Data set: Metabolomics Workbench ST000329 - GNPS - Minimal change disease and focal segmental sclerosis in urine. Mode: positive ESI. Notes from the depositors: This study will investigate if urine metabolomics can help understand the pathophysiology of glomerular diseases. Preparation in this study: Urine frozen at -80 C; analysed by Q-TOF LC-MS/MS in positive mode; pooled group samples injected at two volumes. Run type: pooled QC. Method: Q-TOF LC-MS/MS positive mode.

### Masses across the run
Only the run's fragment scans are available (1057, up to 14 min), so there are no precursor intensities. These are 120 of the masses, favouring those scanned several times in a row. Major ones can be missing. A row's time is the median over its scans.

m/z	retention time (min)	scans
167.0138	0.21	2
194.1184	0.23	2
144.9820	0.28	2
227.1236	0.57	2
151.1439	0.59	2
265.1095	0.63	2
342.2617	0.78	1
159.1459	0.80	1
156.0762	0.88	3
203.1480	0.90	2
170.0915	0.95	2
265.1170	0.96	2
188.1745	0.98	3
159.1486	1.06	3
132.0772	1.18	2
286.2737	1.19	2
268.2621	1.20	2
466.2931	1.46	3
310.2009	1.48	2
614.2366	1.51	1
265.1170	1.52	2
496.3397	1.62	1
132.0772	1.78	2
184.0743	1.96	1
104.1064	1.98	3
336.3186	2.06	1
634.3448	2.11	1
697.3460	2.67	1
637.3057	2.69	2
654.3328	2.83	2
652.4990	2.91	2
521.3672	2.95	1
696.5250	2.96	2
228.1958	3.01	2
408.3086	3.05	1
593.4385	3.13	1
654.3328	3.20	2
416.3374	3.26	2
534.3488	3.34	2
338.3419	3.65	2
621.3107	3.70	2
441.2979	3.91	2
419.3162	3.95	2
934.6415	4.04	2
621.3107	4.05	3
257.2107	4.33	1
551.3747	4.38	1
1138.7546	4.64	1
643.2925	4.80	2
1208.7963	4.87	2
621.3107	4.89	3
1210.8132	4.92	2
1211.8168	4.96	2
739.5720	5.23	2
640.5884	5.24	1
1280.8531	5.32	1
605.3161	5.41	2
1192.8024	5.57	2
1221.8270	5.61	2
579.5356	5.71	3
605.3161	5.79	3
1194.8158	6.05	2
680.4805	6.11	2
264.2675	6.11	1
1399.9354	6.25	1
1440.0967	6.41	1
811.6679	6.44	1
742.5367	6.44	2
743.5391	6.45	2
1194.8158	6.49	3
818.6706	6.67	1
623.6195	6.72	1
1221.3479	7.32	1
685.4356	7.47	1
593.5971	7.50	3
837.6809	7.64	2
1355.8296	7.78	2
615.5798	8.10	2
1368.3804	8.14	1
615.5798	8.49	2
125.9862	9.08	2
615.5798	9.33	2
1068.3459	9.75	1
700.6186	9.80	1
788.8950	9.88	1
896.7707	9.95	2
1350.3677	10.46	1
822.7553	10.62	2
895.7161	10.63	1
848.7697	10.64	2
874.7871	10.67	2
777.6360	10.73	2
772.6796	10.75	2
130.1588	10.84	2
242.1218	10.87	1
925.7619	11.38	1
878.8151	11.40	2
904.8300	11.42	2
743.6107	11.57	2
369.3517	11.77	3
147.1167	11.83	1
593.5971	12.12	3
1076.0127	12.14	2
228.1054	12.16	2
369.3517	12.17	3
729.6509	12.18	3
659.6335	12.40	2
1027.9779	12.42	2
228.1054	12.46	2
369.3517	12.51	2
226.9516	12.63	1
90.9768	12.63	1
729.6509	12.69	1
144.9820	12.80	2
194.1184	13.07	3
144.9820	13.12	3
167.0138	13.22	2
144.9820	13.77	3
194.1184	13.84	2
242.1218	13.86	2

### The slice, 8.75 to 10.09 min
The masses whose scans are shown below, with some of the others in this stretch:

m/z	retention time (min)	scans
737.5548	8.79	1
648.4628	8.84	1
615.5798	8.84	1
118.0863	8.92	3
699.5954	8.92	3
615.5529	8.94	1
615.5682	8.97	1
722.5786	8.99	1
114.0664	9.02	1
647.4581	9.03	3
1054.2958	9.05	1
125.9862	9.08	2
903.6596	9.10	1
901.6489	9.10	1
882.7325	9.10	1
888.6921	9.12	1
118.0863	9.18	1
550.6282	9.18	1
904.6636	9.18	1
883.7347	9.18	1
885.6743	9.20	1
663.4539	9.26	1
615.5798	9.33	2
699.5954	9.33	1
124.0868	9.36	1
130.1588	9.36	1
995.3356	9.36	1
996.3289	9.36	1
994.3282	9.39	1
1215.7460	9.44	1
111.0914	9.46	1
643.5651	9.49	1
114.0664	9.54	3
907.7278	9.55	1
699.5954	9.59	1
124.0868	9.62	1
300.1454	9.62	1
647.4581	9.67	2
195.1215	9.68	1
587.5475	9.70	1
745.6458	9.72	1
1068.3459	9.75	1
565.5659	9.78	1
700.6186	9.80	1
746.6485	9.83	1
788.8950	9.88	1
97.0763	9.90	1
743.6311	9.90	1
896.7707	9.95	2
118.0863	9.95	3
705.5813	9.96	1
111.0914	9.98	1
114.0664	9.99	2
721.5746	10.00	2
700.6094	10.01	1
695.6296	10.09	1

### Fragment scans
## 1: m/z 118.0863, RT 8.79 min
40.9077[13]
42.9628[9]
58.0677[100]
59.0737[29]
Composition C5H12NO2+; not identified further. Some main peaks are unassigned, so the spectrum may be mixed.

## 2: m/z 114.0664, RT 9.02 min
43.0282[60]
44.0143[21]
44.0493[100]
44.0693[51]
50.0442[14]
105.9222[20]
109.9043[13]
Best ion formula, uncertain: C4H8N3O+. This spectrum alone may not be enough to confirm it. (p = 0.71).
Ranked candidates for C4H7N3O [M+H]+:
- Creatinine, CN1CC(=O)NC1=N, p=0.44
- something else, p=0.56
Peak formulas, by exact mass:
- m/z 44.0493 C2H6N+ (C2H2N2O lost)

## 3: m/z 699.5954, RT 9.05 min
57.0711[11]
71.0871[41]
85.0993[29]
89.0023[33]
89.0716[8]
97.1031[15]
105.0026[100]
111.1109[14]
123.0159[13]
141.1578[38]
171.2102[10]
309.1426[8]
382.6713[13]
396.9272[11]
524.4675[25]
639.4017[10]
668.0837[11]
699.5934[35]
By mass alone: 171.2102 C12H27+, 89.0716 C3H9N2O+.

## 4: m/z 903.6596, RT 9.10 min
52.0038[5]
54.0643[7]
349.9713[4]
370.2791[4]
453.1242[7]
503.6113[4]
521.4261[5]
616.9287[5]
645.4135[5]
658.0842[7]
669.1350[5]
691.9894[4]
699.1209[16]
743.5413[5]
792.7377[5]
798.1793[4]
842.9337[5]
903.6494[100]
Best ion formula, uncertain: C59H92KO4+. This ion alone may not settle the call.

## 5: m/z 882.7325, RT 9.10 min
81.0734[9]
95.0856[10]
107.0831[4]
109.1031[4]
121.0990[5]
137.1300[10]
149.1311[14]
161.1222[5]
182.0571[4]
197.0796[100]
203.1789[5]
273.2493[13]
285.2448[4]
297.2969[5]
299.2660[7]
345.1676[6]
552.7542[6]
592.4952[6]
Ion C59H96NO4+, likely [M+NH4]+ of C59H92O4; structure open. (p = 0.89). Likely class: Prenol lipids.
Ranked candidates for C59H92O4 [M+NH4]+:
- Ubiquinol, COc1c(O)c(C)c(CC=C(C)CCC=C(C)CCC=C(C)CCC=C(C)CCC=C(C)CCC=C(C)CCC=C(C)CCC=C(C)CCC=C(C)CCC=C(C)C)c(O)c1OC, p=0.47
- something else, p=0.53
Peak formulas, by exact mass:
- m/z 95.0856 C7H11+
- m/z 149.1311 C11H17+
- m/z 197.0796 C10H13O4+
- m/z 203.1789 C15H23+

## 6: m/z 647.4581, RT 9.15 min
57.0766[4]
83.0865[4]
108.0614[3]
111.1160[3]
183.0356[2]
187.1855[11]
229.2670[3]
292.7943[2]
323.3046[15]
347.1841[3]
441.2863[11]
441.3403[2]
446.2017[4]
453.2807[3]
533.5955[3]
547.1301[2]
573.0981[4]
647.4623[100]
By mass alone: 111.1160 C8H15+, 83.0865 C6H11+.

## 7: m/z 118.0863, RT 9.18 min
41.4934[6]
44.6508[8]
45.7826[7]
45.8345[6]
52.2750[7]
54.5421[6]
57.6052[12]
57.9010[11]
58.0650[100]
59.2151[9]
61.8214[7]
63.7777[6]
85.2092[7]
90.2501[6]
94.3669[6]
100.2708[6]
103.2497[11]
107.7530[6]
Composition C5H12NO2+; not identified further. (p = 0.99).
Peak formulas, by exact mass:
- m/z 58.0650 C3H8N+ (C2H4O2 lost)

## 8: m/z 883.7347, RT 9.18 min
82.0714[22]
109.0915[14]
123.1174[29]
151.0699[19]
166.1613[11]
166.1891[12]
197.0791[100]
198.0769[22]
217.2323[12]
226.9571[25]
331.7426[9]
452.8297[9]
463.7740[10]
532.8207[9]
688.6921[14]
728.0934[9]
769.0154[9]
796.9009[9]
Best ion formula, uncertain: C59H96NO4+. What was isolated is the M+1 isotope of that ion. (p = 0.84)

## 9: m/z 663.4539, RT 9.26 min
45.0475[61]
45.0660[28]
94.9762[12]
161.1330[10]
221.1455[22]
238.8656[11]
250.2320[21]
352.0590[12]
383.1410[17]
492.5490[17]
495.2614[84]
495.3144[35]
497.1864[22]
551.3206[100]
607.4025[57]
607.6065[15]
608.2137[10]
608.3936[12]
Ion C42H64O4P+, likely [M+H]+ of C42H63O4P; structure open. Some main peaks are unassigned, so the spectrum may be mixed.

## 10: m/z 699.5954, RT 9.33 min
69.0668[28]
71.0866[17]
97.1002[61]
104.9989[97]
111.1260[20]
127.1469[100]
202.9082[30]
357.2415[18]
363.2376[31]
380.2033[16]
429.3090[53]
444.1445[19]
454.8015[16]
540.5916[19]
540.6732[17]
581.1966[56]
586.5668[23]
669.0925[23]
By mass alone: 127.1469 C9H19+, 97.1002 C7H13+, 71.0866 C5H11+.

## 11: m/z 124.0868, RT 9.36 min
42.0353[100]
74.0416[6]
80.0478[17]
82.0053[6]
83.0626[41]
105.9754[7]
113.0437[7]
Composition C6H10N3+; not identified further. This scan alone may not settle the call.

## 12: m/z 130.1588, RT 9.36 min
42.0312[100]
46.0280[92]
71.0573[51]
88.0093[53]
Composition C8H20N+; not identified further. Some main peaks are unassigned, so the spectrum may be mixed.

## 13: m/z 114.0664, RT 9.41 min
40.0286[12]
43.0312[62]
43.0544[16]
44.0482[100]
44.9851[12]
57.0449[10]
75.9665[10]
Best ion formula, uncertain: C4H8N3O+. This spectrum alone may not be enough to confirm it. (p = 0.64).
Ranked candidates for C4H7N3O [M+H]+:
- Creatinine, CN1CC(=O)NC1=N, p=0.38
- something else, p=0.62
Peak formulas, by exact mass:
- m/z 43.0544 C3H7+ (CHN3O lost)
- m/z 44.0482 C2H6N+ (C2H2N2O lost)
- m/z 57.0449 C2H5N2+ (C2H3NO lost)

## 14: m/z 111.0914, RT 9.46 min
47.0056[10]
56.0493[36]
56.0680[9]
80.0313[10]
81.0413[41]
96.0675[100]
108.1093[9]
Composition C6H11N2+; not identified further. (p = 1.00). Likely class: Azoles.
Peak formulas, by exact mass:
- m/z 56.0493 C3H6N+ (C3H5N lost)

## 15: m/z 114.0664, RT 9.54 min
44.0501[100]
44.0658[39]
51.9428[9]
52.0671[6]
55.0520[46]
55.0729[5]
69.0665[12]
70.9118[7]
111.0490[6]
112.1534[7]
Tentatively Creatinine, CN1CC(=O)NC1=N (C4H7N3O, [M+H]+). This scan alone may not settle the call. (p = 0.66).
Ranked candidates for C4H7N3O [M+H]+:
- Creatinine, CN1CC(=O)NC1=N, p=0.66
- something else, p=0.34
Peak formulas, by exact mass:
- m/z 44.0501 C2H6N+ (C2H2N2O lost)

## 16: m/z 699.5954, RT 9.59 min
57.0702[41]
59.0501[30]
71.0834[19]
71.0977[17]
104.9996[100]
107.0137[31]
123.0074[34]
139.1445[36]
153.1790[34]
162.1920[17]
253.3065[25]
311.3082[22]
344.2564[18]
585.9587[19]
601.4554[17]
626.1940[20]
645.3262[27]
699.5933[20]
By mass alone: 59.0501 C3H7O+, 57.0702 C4H9+.

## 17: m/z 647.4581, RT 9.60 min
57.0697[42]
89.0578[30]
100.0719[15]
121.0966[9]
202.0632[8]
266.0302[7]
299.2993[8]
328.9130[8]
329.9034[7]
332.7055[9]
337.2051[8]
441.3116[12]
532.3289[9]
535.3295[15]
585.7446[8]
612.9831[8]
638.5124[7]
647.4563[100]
Best ion formula, uncertain: C42H64O3P+.

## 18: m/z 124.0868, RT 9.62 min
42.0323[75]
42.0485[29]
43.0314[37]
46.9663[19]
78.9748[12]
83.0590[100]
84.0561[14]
Composition C6H10N3+; not identified further. (p = 1.00).
Peak formulas, by exact mass:
- m/z 42.0323 C2H4N+ (C4H6N2 lost)
- m/z 83.0590 C4H7N2+ (C2H3N lost)
- m/z 84.0561 C3H6N3+ (C3H4 lost)

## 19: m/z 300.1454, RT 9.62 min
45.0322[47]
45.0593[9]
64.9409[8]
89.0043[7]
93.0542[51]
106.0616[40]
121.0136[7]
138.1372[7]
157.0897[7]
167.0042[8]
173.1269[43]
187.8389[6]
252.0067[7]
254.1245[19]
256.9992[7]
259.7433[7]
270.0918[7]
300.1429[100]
By mass alone: 93.0542 C3H9O3+, 45.0322 C2H5O+.

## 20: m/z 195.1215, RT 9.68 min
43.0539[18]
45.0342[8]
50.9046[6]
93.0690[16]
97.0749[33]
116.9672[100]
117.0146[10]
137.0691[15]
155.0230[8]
By mass alone: 45.0342 C2H5O+, 43.0539 C3H7+.

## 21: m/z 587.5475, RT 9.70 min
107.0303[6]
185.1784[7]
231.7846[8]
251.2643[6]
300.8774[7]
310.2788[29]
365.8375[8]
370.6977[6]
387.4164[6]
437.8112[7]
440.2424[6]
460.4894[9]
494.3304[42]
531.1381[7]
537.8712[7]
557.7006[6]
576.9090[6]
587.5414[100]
Best ion formula, uncertain: C36H72N2NaO2+. This ion alone may not settle the call.

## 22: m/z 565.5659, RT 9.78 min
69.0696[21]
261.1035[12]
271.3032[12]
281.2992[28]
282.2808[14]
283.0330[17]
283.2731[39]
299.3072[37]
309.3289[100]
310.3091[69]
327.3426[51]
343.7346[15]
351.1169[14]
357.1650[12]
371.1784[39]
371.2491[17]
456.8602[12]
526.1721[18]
Ion C36H73N2O2+, likely [M+H]+ of C36H72N2O2; structure open. Some main peaks are unassigned, so the spectrum may be mixed.

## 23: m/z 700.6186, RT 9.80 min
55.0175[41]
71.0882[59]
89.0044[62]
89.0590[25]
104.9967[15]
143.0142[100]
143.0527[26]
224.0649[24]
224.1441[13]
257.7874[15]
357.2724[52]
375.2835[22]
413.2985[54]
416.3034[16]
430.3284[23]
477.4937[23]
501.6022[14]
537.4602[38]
By mass alone: 89.0590 C4H9O2+, 55.0175 C3H3O+. Often a marker: 89.0590 (polyethylene glycol unit); isomers are possible.

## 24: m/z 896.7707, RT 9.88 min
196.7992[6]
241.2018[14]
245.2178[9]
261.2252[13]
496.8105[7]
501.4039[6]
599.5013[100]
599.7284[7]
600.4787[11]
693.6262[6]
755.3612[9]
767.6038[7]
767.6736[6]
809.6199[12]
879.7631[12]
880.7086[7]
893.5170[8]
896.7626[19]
Level 3: TG 54:6 | C57H98O6 | [M+NH4]+.
Peak formulas, by exact mass:
- m/z 599.5013 C39H67O4+
- m/z 896.7626 precursor

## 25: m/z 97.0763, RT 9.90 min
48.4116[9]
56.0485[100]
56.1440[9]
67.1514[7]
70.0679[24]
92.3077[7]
Composition C5H9N2+; not identified further. (p = 1.00). Likely class: Azoles.
Peak formulas, by exact mass:
- m/z 56.0485 C3H6N+ (C2H3N lost)

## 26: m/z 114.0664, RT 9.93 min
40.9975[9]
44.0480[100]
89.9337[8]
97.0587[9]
Ion C4H8N3O+, likely [M+H]+ of C4H7N3O; structure open. (p = 0.76).
Ranked candidates for C4H7N3O [M+H]+:
- Creatinine, CN1CC(=O)NC1=N, p=0.41
- 2,4-dimethyl-1-oxidotriazol-1-ium, Cc1c[n+]([O-])n(C)n1, p=0.03
- something else, p=0.56
Peak formulas, by exact mass:
- m/z 44.0480 C2H6N+ (C2H2N2O lost)

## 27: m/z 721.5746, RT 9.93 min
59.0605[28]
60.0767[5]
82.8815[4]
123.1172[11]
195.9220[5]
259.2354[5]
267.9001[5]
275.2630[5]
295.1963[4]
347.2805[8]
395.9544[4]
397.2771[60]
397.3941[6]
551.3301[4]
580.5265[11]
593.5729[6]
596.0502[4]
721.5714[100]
By mass alone: 123.1172 C9H15+, 59.0605 C2H7N2+.

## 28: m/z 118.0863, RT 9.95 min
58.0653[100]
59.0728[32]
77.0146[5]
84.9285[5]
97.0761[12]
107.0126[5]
Composition C5H12NO2+; not identified further. (p = 1.00). Likely class: Carboxylic acids and derivatives.
Peak formulas, by exact mass:
- m/z 58.0653 C3H8N+ (C2H4O2 lost)

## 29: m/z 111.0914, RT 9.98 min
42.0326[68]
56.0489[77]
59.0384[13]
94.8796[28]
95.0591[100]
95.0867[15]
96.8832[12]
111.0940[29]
Composition C6H11N2+; not identified further. (p = 0.99).
Peak formulas, by exact mass:
- m/z 42.0326 C2H4N+ (C4H7N lost)
- m/z 56.0489 C3H6N+ (C3H5N lost)
- m/z 95.0591 C5H7N2+ (CH4 lost)

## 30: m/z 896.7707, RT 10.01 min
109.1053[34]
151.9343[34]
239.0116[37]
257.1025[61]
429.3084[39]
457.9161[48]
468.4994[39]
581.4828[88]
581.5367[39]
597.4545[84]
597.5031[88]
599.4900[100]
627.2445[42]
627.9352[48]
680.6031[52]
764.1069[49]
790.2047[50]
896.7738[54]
Best ion formula, uncertain: C57H102NO6+.

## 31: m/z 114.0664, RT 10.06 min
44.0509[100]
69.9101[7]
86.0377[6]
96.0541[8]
Best ion formula, uncertain: C4H8N3O+. This scan alone may not settle the call.

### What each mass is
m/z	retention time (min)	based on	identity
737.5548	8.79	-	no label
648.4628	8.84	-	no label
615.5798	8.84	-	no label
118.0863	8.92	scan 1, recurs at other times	probably C5H12NO2+ (the spectrum may be mixed) (perhaps background, or a peak's tail)
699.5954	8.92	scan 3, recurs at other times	no label (perhaps background, or a peak's tail)
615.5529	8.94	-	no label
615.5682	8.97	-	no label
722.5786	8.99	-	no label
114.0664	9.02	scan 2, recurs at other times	tentatively C4H8N3O+ (perhaps background, or a peak's tail)
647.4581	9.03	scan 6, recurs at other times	no label (perhaps background, or a peak's tail)
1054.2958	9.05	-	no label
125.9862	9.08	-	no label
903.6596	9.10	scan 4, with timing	probably [M+K]+ of the molecule that gives 882.7325 (C59H92O4)
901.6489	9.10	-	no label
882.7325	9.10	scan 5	probably C59H92O4 [M+NH4]+
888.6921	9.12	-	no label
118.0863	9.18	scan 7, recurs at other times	C5H12NO2+ (perhaps background, or a peak's tail)
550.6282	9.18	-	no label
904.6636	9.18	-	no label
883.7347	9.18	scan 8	perhaps an isotope peak of C59H96NO4+
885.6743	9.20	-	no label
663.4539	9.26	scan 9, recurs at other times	probably C42H63O4P [M+H]+ (the spectrum may be mixed) (perhaps background, or a peak's tail)
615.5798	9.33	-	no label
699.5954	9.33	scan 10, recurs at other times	no label (perhaps background, or a peak's tail)
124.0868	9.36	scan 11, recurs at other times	probably C6H10N3+ (perhaps background, or a peak's tail)
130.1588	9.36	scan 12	probably C8H20N+ (the spectrum may be mixed)
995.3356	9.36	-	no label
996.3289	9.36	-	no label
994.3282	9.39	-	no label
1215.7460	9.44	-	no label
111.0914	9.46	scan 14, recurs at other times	C6H11N2+ (perhaps background, or a peak's tail)
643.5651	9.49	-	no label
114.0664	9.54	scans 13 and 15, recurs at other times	tentatively Creatinine, C4H7N3O [M+H]+ (perhaps background, or a peak's tail)
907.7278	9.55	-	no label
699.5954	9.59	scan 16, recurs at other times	no label (perhaps background, or a peak's tail)
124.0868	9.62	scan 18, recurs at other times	C6H10N3+ (perhaps background, or a peak's tail)
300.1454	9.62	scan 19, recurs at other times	no label (perhaps background, or a peak's tail)
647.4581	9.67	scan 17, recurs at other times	tentatively C42H64O3P+ (perhaps background, or a peak's tail)
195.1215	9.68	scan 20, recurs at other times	no label (perhaps background, or a peak's tail)
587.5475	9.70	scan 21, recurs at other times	tentatively C36H72N2NaO2+ (perhaps background, or a peak's tail)
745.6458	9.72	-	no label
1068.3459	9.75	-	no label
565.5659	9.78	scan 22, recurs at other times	probably C36H72N2O2 [M+H]+ (the spectrum may be mixed) (perhaps background, or a peak's tail)
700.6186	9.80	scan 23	no label
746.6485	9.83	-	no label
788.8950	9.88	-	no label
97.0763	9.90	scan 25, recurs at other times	C5H9N2+ (perhaps background, or a peak's tail)
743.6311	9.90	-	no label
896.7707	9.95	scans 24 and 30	TG 54:6, C57H98O6 [M+NH4]+
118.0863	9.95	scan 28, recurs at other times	C5H12NO2+ (perhaps background, or a peak's tail)
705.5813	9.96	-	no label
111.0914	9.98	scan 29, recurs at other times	C6H11N2+ (perhaps background, or a peak's tail)
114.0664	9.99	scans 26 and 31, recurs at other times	probably C4H7N3O [M+H]+ (perhaps background, or a peak's tail)
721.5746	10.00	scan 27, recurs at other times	no label (perhaps background, or a peak's tail)
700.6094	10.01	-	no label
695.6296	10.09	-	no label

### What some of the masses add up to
- At 9.10 min, 2 masses probably come from one molecule, C59H92O4: 882.7325 [M+NH4]+ and 903.6596 [M+K]+.